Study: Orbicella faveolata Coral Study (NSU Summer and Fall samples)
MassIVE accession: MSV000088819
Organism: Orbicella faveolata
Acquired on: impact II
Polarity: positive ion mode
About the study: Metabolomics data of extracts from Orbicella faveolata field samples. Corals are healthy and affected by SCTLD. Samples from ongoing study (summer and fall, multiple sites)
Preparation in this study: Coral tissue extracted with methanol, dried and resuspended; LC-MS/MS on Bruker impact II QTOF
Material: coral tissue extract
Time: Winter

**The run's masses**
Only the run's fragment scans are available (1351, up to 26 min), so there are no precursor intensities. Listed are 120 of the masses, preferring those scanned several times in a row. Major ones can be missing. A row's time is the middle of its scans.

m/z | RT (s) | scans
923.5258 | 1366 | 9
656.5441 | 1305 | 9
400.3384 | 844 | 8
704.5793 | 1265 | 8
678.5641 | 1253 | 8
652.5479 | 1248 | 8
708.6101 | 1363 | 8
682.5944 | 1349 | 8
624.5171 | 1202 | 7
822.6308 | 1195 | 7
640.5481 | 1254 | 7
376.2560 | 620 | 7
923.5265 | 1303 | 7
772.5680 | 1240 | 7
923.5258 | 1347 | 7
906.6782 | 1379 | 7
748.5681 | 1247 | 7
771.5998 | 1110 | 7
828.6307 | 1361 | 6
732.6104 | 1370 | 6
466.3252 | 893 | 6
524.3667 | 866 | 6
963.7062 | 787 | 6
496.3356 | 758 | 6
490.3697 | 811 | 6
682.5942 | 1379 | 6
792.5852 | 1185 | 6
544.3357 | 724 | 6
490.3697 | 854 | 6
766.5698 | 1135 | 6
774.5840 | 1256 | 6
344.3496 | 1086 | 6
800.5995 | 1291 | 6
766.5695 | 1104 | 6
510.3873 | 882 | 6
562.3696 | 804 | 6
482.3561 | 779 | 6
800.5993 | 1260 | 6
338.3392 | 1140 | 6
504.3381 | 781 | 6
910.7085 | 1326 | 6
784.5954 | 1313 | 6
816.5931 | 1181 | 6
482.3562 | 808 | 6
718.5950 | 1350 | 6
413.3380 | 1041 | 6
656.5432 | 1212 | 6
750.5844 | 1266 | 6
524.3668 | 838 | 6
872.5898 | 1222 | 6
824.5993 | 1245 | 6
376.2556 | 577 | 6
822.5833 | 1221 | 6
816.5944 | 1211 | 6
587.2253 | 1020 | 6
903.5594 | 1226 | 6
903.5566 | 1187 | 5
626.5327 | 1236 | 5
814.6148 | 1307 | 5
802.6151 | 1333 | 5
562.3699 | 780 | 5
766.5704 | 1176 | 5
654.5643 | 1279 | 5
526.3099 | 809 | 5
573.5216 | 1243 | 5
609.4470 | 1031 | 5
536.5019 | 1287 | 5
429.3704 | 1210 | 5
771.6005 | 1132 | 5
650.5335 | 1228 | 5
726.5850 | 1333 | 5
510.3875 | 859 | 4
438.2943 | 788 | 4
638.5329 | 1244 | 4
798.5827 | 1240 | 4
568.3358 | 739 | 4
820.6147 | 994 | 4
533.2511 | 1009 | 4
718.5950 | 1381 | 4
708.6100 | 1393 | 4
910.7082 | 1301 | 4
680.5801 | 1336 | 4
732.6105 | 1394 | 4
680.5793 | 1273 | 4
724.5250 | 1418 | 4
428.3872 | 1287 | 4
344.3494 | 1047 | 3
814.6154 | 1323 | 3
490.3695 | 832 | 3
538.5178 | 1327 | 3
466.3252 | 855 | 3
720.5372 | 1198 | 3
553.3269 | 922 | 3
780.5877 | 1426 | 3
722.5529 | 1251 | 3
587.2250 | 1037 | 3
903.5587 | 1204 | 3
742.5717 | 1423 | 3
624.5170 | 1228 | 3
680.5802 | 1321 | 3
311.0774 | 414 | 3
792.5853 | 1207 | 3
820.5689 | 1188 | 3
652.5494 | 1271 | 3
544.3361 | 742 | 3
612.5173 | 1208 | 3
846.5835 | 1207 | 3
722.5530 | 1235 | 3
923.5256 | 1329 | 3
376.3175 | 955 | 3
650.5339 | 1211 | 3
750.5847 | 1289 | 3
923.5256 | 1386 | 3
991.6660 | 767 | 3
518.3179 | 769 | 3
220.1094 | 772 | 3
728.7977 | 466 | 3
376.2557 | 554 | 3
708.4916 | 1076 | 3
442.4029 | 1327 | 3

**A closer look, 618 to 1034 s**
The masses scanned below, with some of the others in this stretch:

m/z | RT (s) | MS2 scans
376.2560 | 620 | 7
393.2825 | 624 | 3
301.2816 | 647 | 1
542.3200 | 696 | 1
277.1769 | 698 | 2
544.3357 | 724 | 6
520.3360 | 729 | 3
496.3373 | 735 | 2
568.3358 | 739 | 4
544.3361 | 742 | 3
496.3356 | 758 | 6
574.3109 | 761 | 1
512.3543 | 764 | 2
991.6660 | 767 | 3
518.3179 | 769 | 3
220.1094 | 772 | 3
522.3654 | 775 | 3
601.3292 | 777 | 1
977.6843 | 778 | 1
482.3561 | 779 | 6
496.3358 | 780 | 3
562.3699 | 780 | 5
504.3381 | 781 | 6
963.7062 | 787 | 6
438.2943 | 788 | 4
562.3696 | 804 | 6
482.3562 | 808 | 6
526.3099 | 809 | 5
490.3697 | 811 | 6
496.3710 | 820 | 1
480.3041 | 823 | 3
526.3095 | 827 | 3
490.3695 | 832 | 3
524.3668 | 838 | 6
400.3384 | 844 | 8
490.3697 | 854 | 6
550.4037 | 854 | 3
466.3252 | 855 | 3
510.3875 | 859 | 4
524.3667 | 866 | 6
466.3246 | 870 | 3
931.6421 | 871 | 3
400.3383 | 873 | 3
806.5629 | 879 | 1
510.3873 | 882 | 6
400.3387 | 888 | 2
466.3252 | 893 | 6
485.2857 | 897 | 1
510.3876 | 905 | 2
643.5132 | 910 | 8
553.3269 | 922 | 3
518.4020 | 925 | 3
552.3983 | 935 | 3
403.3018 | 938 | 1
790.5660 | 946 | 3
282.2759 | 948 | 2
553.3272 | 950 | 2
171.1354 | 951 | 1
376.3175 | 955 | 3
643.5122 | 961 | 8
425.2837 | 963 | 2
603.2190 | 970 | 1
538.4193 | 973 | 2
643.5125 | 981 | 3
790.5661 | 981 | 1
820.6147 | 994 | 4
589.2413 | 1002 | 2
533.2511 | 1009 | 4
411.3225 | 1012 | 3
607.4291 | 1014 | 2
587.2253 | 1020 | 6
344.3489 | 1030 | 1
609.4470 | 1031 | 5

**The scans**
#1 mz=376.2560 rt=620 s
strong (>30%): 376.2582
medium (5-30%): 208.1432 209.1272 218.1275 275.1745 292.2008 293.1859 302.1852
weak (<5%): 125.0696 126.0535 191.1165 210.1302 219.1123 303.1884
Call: [M+H]+ of C21H33N3O3, probably CC(C)(C)C(=O)Nc1cc(NC(=O)C(C)(C)C)cc(NC(=O)C(C)(C)C)c1. Estimated probability 0.71. Class: Benzene and substituted derivatives.
Annotated peaks: m/z 376.2582 precursor; m/z 302.1852 C17H24N3O2+ loss of C4H10O; m/z 292.2008 C16H26N3O2+ (*Nc1cc(NC(=O)C(C)(C)C)cc(NC(=O)C(C)(C)C)c1); m/z 275.1745 C16H23N2O2+ (*c1cc(NC(=O)C(C)(C)C)cc(NC(=O)C(C)(C)C)c1); m/z 219.1123 C12H15N2O2+; m/z 218.1275 C12H16N3O+; m/z 209.1272 C11H17N2O2+; m/z 208.1432 C11H18N3O+; m/z 191.1165 C11H15N2O+; m/z 126.0535 C6H8NO2+; m/z 125.0696 C6H9N2O+
Chance of each structure for C21H33N3O3 [M+H]+: CC(C)(C)C(=O)Nc1cc(NC(=O)C(C)(C)C)cc(NC(=O)C(C)(C)C)c1 71%; not listed 29%

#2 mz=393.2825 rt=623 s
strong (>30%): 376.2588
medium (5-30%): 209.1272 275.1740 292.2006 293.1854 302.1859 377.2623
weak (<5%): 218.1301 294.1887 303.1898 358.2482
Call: Comes out with scan 1, and the two masses fit one molecule, C21H33N3O3, as [M+H]+ there and [M+NH4]+ here. [M+NH4]+ of C21H33N3O3; best candidate, uncertain: CC(C)(C)C(=O)Nc1cc(NC(=O)C(C)(C)C)cc(NC(=O)C(C)(C)C)c1. Estimated probability 0.67. Class: Benzene and substituted derivatives.
Annotated peaks: m/z 376.2588 C21H34N3O3+ loss of NH3; m/z 293.1854 C16H25N2O3+; m/z 292.2006 C16H26N3O2+; m/z 275.1740 C16H23N2O2+; m/z 209.1272 C11H17N2O2+
Chance of each structure for C21H33N3O3 [M+NH4]+: CC(C)(C)C(=O)Nc1cc(NC(=O)C(C)(C)C)cc(NC(=O)C(C)(C)C)c1 67%; N-[3,5-bis(2-methylbutanoylamino)phenyl]-2-methylbutanamide, CCC(C)C(=O)Nc1cc(NC(=O)C(C)CC)cc(NC(=O)C(C)CC)c1 5%; not listed 28%

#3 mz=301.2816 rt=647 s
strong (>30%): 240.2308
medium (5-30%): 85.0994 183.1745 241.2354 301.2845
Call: Likely lauramidopropyl dimethylamine oxide, CCCCCCCCCCCC(=O)NCCC[N+](C)(C)[O-] or a close isomer (C17H36N2O2, [M+H]+). Estimated probability 0.76. Class: Fatty Acyls.
Annotated peaks: m/z 301.2845 precursor; m/z 240.2308 C15H30NO+ loss of C2H7NO; m/z 183.1745 C12H23O+; m/z 85.0994 C6H13+

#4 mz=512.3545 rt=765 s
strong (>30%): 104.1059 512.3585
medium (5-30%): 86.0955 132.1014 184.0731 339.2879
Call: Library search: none. Formula candidates: C28H50NO7+ 0.56. The first would be C28H49NO7 as [M+H]+. Assuming C28H50NO7+: fragment formulas: 339.2879 C21H39O3+, 132.1014 C6H14NO2+, 104.1059 C5H14NO+, 86.0955 C5H12N+.

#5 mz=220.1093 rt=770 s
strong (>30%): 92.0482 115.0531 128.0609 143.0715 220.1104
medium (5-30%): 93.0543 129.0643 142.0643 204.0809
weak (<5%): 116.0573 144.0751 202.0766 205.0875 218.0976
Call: [M+H]+ of C16H13N, probably N-phenyl-2H-naphthalen-1-imine, C1=Cc2ccccc2C(=Nc2ccccc2)C1. Estimated probability 0.72. Class: Naphthalenes.
Annotated peaks: m/z 220.1104 precursor; m/z 204.0809 C15H10N+ loss of CH4; m/z 142.0643 C10H8N+ (*N=C1CC=Cc2ccccc21); m/z 115.0531 C9H7+; m/z 92.0482 C6H6N+
Chance of each structure for C16H13N [M+H]+: N-phenyl-2H-naphthalen-1-imine, C1=Cc2ccccc2C(=Nc2ccccc2)C1 72%; N-phenyl-1H-naphthalen-2-imine, C1=Cc2ccccc2CC1=Nc1ccccc1 6%; not listed 22%

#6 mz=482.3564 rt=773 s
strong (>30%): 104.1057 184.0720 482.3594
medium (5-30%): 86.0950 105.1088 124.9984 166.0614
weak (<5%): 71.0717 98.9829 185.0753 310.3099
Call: [M+H]+ of LPC O-16:0, C24H52NO6P; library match, given at the level the spectrum supports. The spectrum gives chain length, not branching or attachment site. Compound class: ether lysophosphatidylcholine.
Annotated peaks: m/z 482.3594 precursor; m/z 166.0614 C5H13NO3P+; m/z 124.9984 C2H6O4P+; m/z 104.1057 C5H14NO+; m/z 98.9829 H4O4P+; m/z 86.0950 C5H12N+

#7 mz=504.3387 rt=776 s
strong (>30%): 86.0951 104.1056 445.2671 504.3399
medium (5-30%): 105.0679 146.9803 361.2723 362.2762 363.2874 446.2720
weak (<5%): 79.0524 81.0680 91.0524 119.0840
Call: Elutes with scan 6, and the two masses fit one molecule, C24H52NO6P, as [M+H]+ there and [M+Na]+ here. A weak lead: LPC O-16:0, C24H52NO6P, [M+Na]+. Estimated probability 0.58.
Annotated peaks: m/z 504.3399 precursor; m/z 445.2671 C21H43NaO6P+ loss of C3H9N; m/z 363.2874 C23H39O3+; m/z 361.2723 C23H37O3+; m/z 146.9803 C2H5NaO4P+; m/z 119.0840 C9H11+; m/z 104.1056 C5H14NO+; m/z 86.0951 C5H12N+

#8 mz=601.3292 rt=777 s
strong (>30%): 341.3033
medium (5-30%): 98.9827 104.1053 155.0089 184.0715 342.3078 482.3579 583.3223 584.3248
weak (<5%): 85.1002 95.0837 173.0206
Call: Likely the lipid LPI 18:0 (C27H53O12P, [M+H]+). Estimated probability 0.84.
Annotated peaks: m/z 583.3223 C27H52O11P+ loss of H2O; m/z 341.3033 C21H41O3+; m/z 155.0089 C3H8O5P+; m/z 98.9827 H4O4P+; m/z 95.0837 C7H11+; m/z 85.1002 C6H13+

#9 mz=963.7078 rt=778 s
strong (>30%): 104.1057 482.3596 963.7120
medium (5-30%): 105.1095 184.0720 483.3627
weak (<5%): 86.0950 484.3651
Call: Best ion formula, uncertain: C48H105N2O12P2+. Estimated probability 0.89. Class: Glycerophospholipids.
Annotated peaks: m/z 963.7120 precursor; m/z 104.1057 C5H14NO+

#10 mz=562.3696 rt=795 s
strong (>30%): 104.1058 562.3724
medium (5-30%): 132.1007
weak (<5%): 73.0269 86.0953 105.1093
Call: [M+H]+ of C32H51NO7; a weak lead is LDGCC 22:6, CCC=CCC=CCC=CCC=CCC=CCC=CCCC(=O)OCC(O)COC(OCC[N+](C)(C)C)C(=O)[O-] or something close to it. Estimated probability 0.66. Class: Glycerolipids.
Annotated peaks: m/z 562.3724 precursor; m/z 132.1007 C6H14NO2+; m/z 104.1058 C5H14NO+

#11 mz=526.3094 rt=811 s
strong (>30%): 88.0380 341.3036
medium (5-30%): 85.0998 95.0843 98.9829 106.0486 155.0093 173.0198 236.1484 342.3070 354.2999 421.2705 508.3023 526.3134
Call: A weak lead: LPS 18:0, C24H48NO9P, [M+H]+. Estimated probability 0.67.
Annotated peaks: m/z 526.3134 precursor; m/z 508.3023 C24H47NO8P+ loss of H2O; m/z 421.2705 C21H42O6P+; m/z 354.2999 C21H40NO3+; m/z 341.3036 C21H41O3+; m/z 236.1484 C10H22NO5+; m/z 173.0198 C3H10O6P+; m/z 155.0093 C3H8O5P+; m/z 106.0486 C3H8NO3+; m/z 98.9829 H4O4P+; m/z 95.0843 C7H11+; m/z 88.0380 C3H6NO2+; m/z 85.0998 C6H13+

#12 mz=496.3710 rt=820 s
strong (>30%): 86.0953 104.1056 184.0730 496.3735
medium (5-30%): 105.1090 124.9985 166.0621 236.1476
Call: Likely the lipid LPC O-17:0 (C25H54NO6P, [M+H]+). Estimated probability 0.79.
Annotated peaks: m/z 496.3735 precursor; m/z 166.0621 C5H13NO3P+; m/z 124.9985 C2H6O4P+; m/z 104.1056 C5H14NO+; m/z 86.0953 C5H12N+

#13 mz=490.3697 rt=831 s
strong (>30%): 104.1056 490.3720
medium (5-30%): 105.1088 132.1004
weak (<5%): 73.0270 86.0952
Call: Likely LDGCC 16:0, CCCCCCCCCCCCCCCC(=O)OCC(O)COC(OCC[N+](C)(C)C)C(=O)[O-] or a close isomer (C26H51NO7, [M+H]+). Estimated probability 0.84.
Annotated peaks: m/z 490.3720 precursor; m/z 132.1004 C6H14NO2+; m/z 104.1056 C5H14NO+; m/z 86.0952 C5H12N+

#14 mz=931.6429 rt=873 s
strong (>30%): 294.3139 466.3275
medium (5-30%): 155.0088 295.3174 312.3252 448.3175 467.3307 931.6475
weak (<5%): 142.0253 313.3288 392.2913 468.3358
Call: Best ion formula, uncertain: C46H97N2O12P2+. Estimated probability 0.80.
Annotated peaks: m/z 931.6475 precursor; m/z 312.3252 C20H42NO+; m/z 294.3139 C20H40N+

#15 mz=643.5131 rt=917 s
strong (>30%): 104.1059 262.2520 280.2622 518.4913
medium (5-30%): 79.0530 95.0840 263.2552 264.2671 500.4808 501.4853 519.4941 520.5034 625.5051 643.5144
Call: [M+H]+ of C36H71N2O5P; a weak lead is CCCCCCCCCC=CCCC=CC(O)C(COP(=O)(O)CCN)NC(=O)CCCCCCCCCCCCCCC or something close to it. Estimated probability 0.65.
Annotated peaks: m/z 643.5144 precursor; m/z 625.5051 C36H70N2O4P+ loss of H2O; m/z 520.5034 C34H66NO2+; m/z 518.4913 C34H64NO2+; m/z 500.4808 C34H62NO+; m/z 280.2622 C18H34NO+; m/z 264.2671 C18H34N+; m/z 262.2520 C18H32N+; m/z 104.1059 C5H14NO+; m/z 95.0840 C7H11+; m/z 79.0530 C6H7+

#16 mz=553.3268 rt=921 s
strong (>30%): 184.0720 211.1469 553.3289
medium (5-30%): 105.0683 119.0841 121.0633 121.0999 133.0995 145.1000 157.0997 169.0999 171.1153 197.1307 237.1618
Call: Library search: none. Formula candidates: C37H45O4+ 0.53. The first would be C37H44O4 as [M+H]+. Assuming C37H45O4+: assigned ions: 237.1618 C18H21+, 211.1469 C16H19+, 197.1307 C15H17+, 171.1153 C13H15+, 169.0999 C13H13+, 157.0997 C12H13+, 145.1000 C11H13+, 133.0995 C10H13+, 121.0999 C9H13+, 121.0633 C8H9O+, 119.0841 C9H11+, 105.0683 C8H9+.

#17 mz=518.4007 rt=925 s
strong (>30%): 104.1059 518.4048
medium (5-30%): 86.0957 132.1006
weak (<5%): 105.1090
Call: [M+H]+ of C28H55NO7; a weak lead is LDGCC 18:0, CCCCCCCCCCCCCCCCCC(=O)OCC(O)COC(OCC[N+](C)(C)C)C(=O)[O-] or something close to it. Estimated probability 0.61.
Annotated peaks: m/z 518.4048 precursor; m/z 132.1006 C6H14NO2+; m/z 104.1059 C5H14NO+; m/z 86.0957 C5H12N+

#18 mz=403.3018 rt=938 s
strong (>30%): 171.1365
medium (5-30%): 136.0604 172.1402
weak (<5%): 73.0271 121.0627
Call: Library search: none. Formula candidates: C22H43O6+ 0.53. The first would be C22H42O6 as [M+H]+.

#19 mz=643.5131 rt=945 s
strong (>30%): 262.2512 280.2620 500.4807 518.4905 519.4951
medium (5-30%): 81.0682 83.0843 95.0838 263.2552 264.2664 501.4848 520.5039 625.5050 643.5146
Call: Best ion formula, uncertain: C36H72N2O5P+. Estimated probability 0.73.
Annotated peaks: m/z 643.5146 precursor; m/z 625.5050 C36H70N2O4P+ loss of H2O; m/z 520.5039 C34H66NO2+; m/z 518.4905 C34H64NO2+; m/z 500.4807 C34H62NO+; m/z 280.2620 C18H34NO+; m/z 264.2664 C18H34N+; m/z 262.2512 C18H32N+; m/z 95.0838 C7H11+; m/z 83.0843 C6H11+; m/z 81.0682 C6H9+
Chance of each structure for C36H71N2O5P [M+H]+: CCCCCCCCCC=CCCC=CC(O)C(COP(=O)(O)CCN)NC(=O)CCCCCCCCCCCCCCC 57%; not listed 43%

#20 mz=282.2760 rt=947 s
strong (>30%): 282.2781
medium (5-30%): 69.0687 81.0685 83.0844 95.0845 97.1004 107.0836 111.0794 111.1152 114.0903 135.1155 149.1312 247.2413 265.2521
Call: Likely formula C18H35NO ([M+H]+, ion C18H36NO+). Estimated probability 0.77. Class: Fatty Acyls.
Annotated peaks: m/z 282.2781 precursor; m/z 265.2521 C18H33O+ loss of NH3; m/z 247.2413 C18H31+ loss of H2O + NH3; m/z 149.1312 C11H17+; m/z 135.1155 C10H15+; m/z 114.0903 C6H12NO+; m/z 111.1152 C8H15+; m/z 111.0794 C7H11O+; m/z 107.0836 C8H11+; m/z 97.1004 C7H13+; m/z 95.0845 C7H11+; m/z 83.0844 C6H11+; m/z 81.0685 C6H9+; m/z 69.0687 C5H9+

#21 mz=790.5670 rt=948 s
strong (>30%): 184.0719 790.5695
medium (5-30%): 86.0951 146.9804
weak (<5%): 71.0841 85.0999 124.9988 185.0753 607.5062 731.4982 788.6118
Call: Best ion formula, uncertain: C44H82NNaO7P+. Estimated probability 0.74. Class: Glycerophospholipids.
Annotated peaks: m/z 790.5695 precursor; m/z 146.9804 C2H5NaO4P+; m/z 86.0951 C5H12N+

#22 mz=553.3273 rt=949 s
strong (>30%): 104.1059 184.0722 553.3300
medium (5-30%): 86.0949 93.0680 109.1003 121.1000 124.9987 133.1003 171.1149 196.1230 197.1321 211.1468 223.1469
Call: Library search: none. No confident formula. By mass alone: 133.1003 C10H13+, 121.1000 C9H13+, 109.1003 C8H13+, 104.1059 C5H14NO+, 86.0949 C5H12N+. Possible markers: 104.1059 (choline).

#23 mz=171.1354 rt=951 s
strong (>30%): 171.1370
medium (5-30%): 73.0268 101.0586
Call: Likely formula C10H18O2 ([M+H]+, ion C10H19O2+). A better scan would help confirm this. Estimated probability 0.84.
Annotated peaks: m/z 171.1370 precursor; m/z 101.0586 C5H9O2+ loss of C5H10; m/z 73.0268 C3H5O2+ loss of C7H14

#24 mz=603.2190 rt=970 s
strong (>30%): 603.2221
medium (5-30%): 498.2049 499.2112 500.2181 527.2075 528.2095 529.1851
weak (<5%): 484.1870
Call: Best ion formula, uncertain: C35H31N4O6+. Estimated probability 0.57.
Annotated peaks: m/z 603.2221 precursor; m/z 529.1851 C32H25N4O4+ loss of C3H6O2; m/z 527.2075 C33H27N4O3+ loss of C2H4O3; m/z 498.2049 C34H28NO3+
Chance of each structure for C35H30N4O6 [M+H]+: C=CC1=C(C)C2=NC1=CC1=C(C)C3=C(O)C(O)(C(=O)OC)C(=C4N=C(C=c5[nH]c(c(C=C)c5C)=C2)C(C)=C4C=CC(=O)O)C3=N1 46%; not listed 54%

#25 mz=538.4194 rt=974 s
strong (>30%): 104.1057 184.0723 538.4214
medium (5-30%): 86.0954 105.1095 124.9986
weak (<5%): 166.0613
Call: Likely formula C28H60NO6P ([M+H]+, ion C28H61NO6P+). Estimated probability 0.87. Class: Glycerophospholipids.
Annotated peaks: m/z 538.4214 precursor; m/z 166.0613 C5H13NO3P+; m/z 124.9986 C2H6O4P+; m/z 104.1057 C5H14NO+; m/z 86.0954 C5H12N+

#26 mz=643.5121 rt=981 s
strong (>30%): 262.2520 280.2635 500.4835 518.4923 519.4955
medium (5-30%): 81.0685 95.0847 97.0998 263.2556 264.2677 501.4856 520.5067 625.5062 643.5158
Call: [M+H]+ of C36H71N2O5P; a weak lead is CCCCCCCCCC=CCCC=CC(O)C(COP(=O)(O)CCN)NC(=O)CCCCCCCCCCCCCCC or something close to it. Estimated probability 0.65.
Annotated peaks: m/z 643.5158 precursor; m/z 625.5062 C36H70N2O4P+ loss of H2O; m/z 520.5067 C34H66NO2+; m/z 518.4923 C34H64NO2+; m/z 280.2635 C18H34NO+; m/z 264.2677 C18H34N+; m/z 262.2520 C18H32N+; m/z 97.0998 C7H13+; m/z 95.0847 C7H11+; m/z 81.0685 C6H9+

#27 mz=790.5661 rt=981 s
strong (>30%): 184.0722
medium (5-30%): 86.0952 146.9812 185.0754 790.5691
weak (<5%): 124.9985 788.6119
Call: Best ion formula, uncertain: C44H82NNaO7P+. Estimated probability 0.74. Class: Glycerophospholipids.
Annotated peaks: m/z 790.5691 precursor; m/z 146.9812 C2H5NaO4P+; m/z 86.0952 C5H12N+

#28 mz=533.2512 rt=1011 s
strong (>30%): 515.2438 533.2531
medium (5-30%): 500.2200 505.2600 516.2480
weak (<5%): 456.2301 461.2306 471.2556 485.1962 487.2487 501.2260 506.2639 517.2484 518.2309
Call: Likely formula C33H32N4O3 ([M+H]+, ion C33H33N4O3+). Estimated probability 0.78. Class: Tetrapyrroles and derivatives.
Annotated peaks: m/z 533.2531 precursor; m/z 515.2438 C33H31N4O2+ loss of H2O; m/z 505.2600 C32H33N4O2+ loss of CO; m/z 487.2487 C32H31N4O+ loss of CH2O2

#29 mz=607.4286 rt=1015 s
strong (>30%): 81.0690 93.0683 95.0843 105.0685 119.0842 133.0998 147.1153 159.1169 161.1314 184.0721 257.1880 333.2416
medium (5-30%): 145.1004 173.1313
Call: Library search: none. Formula candidates: C32H64O8P+ 0.38; C39H59O5+ 0.09. By mass alone: 173.1313 C13H17+, 161.1314 C12H17+, 159.1169 C12H15+, 145.1004 C11H13+, 81.0690 C6H9+.

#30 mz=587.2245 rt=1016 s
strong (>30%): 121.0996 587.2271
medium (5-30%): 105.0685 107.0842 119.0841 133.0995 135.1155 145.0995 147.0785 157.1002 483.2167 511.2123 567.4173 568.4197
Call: Best ion formula, uncertain: C35H31N4O5+. A better scan would help confirm this. Estimated probability 0.71.
Annotated peaks: m/z 587.2271 precursor; m/z 511.2123 C33H27N4O2+ loss of C2H4O3; m/z 157.1002 C12H13+; m/z 147.0785 C10H11O+; m/z 145.0995 C11H13+; m/z 135.1155 C10H15+; m/z 133.0995 C10H13+; m/z 121.0996 C9H13+; m/z 119.0841 C9H11+; m/z 107.0842 C8H11+; m/z 105.0685 C8H9+
Chance of each structure for C35H30N4O5 [M+H]+: C=CC1=C(C)c2cc3[nH]c(c(C=CC(=O)O)c3C)c3c4nc(cc5[nH]c(cc1n2)c(C)c5C=C)C(C)=C4C(=O)C3C(=O)OC 27%; not listed 73%

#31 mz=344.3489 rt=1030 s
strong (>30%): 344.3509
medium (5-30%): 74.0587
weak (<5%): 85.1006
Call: Likely formula C21H45NO2 ([M+H]+, ion C21H46NO2+). Estimated probability 0.99.
Annotated peaks: m/z 344.3509 precursor; m/z 85.1006 C6H13+; m/z 74.0587 C3H8NO+
Chance of each structure for C21H45NO2 [M+H]+: 1-amino-3-octadecoxypropan-2-ol, CCCCCCCCCCCCCCCCCCOCC(O)CN 11%; 2-amino-3-octadecoxypropan-1-ol, CCCCCCCCCCCCCCCCCCOCC(N)CO 4%; not listed 85%

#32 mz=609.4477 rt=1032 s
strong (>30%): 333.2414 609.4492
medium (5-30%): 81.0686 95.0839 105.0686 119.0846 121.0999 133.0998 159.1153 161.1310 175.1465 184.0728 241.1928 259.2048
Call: Best ion formula, uncertain: C39H61O5+.
Annotated peaks: m/z 609.4492 precursor; m/z 333.2414 C21H33O3+; m/z 259.2048 C18H27O+; m/z 241.1928 C18H25+; m/z 175.1465 C13H19+; m/z 161.1310 C12H17+; m/z 159.1153 C12H15+; m/z 133.0998 C10H13+; m/z 121.0999 C9H13+; m/z 119.0846 C9H11+; m/z 105.0686 C8H9+; m/z 95.0839 C7H11+; m/z 81.0686 C6H9+

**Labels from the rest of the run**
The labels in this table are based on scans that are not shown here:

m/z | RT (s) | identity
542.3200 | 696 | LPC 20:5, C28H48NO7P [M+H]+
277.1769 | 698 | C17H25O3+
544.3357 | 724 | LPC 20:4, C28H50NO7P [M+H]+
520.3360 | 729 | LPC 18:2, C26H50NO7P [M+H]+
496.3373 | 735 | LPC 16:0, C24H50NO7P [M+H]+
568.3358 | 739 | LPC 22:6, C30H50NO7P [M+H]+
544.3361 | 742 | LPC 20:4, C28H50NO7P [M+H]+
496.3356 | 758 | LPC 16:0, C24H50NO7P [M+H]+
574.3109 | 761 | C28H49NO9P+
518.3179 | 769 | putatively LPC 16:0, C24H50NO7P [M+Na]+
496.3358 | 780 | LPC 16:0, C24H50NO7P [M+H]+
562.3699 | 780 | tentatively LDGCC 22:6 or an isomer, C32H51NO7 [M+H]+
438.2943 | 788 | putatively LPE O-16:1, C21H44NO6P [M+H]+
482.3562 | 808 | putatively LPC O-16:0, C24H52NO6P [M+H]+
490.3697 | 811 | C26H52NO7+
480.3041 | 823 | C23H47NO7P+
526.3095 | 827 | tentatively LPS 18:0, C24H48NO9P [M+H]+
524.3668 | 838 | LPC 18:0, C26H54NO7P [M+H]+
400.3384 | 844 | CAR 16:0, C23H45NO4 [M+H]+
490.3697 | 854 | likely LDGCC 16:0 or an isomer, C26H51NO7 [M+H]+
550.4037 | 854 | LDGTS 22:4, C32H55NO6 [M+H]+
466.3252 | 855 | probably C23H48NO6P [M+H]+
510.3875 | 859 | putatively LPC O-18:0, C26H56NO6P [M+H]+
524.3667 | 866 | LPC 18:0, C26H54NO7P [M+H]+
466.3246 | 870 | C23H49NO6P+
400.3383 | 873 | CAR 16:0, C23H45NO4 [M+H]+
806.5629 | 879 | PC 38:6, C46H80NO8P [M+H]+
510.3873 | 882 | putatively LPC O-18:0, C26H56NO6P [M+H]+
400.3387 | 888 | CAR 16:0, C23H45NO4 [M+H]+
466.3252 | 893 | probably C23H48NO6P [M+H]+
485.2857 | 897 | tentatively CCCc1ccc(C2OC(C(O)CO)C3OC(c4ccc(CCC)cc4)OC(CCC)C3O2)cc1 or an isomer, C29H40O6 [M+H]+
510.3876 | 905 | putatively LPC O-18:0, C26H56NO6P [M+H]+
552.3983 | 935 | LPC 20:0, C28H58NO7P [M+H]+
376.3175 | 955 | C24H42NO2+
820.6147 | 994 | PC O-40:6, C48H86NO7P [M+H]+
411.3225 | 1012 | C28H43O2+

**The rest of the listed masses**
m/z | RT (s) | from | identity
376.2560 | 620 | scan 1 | likely CC(C)(C)C(=O)Nc1cc(NC(=O)C(C)(C)C)cc(NC(=O)C(C)(C)C)c1, C21H33N3O3 [M+H]+, usually a lab contaminant
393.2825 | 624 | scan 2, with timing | probably [M+NH4]+ of the molecule that gives 376.2560 (C21H33N3O3), usually a lab contaminant
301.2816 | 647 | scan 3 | likely lauramidopropyl dimethylamine oxide or an isomer, C17H36N2O2 [M+H]+, usually a lab contaminant
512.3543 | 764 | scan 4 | unknown
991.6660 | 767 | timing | probably [2M+H]+ of the molecule that gives 518.3179 (putatively LPC 16:0)
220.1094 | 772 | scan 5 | likely N-phenyl-2H-naphthalen-1-imine, C16H13N [M+H]+
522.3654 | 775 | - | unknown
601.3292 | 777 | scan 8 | likely LPI 18:0, C27H53O12P [M+H]+
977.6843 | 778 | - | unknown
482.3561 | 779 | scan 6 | putatively LPC O-16:0, C24H52NO6P [M+H]+
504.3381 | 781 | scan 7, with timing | probably [M+Na]+ of the molecule that gives 482.3561 (putatively LPC O-16:0)
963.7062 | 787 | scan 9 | tentatively C48H105N2O12P2+
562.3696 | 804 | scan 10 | tentatively LDGCC 22:6 or an isomer, C32H51NO7 [M+H]+
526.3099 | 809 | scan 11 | tentatively LPS 18:0, C24H48NO9P [M+H]+
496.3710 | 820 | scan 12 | likely LPC O-17:0, C25H54NO6P [M+H]+
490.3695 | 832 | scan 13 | likely LDGCC 16:0 or an isomer, C26H51NO7 [M+H]+
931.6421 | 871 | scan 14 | tentatively C46H97N2O12P2+
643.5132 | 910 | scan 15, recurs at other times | tentatively CCCCCCCCCC=CCCC=CC(O)C(COP(=O)(O)CCN)NC(=O)CCCCCCCCCCCCCCC or an isomer, C36H71N2O5P [M+H]+ (perhaps background, or a peak's tail)
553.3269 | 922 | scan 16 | unknown
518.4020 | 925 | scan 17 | tentatively LDGCC 18:0 or an isomer, C28H55NO7 [M+H]+
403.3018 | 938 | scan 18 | unknown
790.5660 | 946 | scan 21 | tentatively C44H82NNaO7P+
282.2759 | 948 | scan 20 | probably C18H35NO [M+H]+
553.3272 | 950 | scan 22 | unknown
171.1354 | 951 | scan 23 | probably C10H18O2 [M+H]+
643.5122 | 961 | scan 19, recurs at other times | tentatively C36H72N2O5P+ (perhaps background, or a peak's tail)
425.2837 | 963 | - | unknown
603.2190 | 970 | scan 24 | tentatively C35H31N4O6+
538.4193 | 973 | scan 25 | probably C28H60NO6P [M+H]+
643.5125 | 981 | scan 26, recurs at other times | tentatively CCCCCCCCCC=CCCC=CC(O)C(COP(=O)(O)CCN)NC(=O)CCCCCCCCCCCCCCC or an isomer, C36H71N2O5P [M+H]+ (perhaps background, or a peak's tail)
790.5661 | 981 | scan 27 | tentatively C44H82NNaO7P+
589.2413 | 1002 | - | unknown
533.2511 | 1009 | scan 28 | probably C33H32N4O3 [M+H]+
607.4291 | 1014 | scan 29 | unknown
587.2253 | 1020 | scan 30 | tentatively C35H31N4O5+
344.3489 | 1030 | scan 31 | probably C21H45NO2 [M+H]+
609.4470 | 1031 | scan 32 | tentatively C39H61O5+

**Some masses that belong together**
- At 620 s, 2 masses probably come from one molecule, likely CC(C)(C)C(=O)Nc1cc(NC(=O)C(C)(C)C)cc(NC(=O)C(C)(C)C)c1 (C21H33N3O3), usually a lab contaminant: 376.2560 [M+H]+ and 393.2825 [M+NH4]+.
- At 769 s, 2 masses probably come from one molecule, putatively LPC 16:0 (C24H50NO7P): 518.3179 [M+Na]+ and 991.6660 [2M+H]+.
- At 779 s, 2 masses probably come from one molecule, putatively LPC O-16:0 (C24H52NO6P): 482.3561 [M+H]+ and 504.3381 [M+Na]+.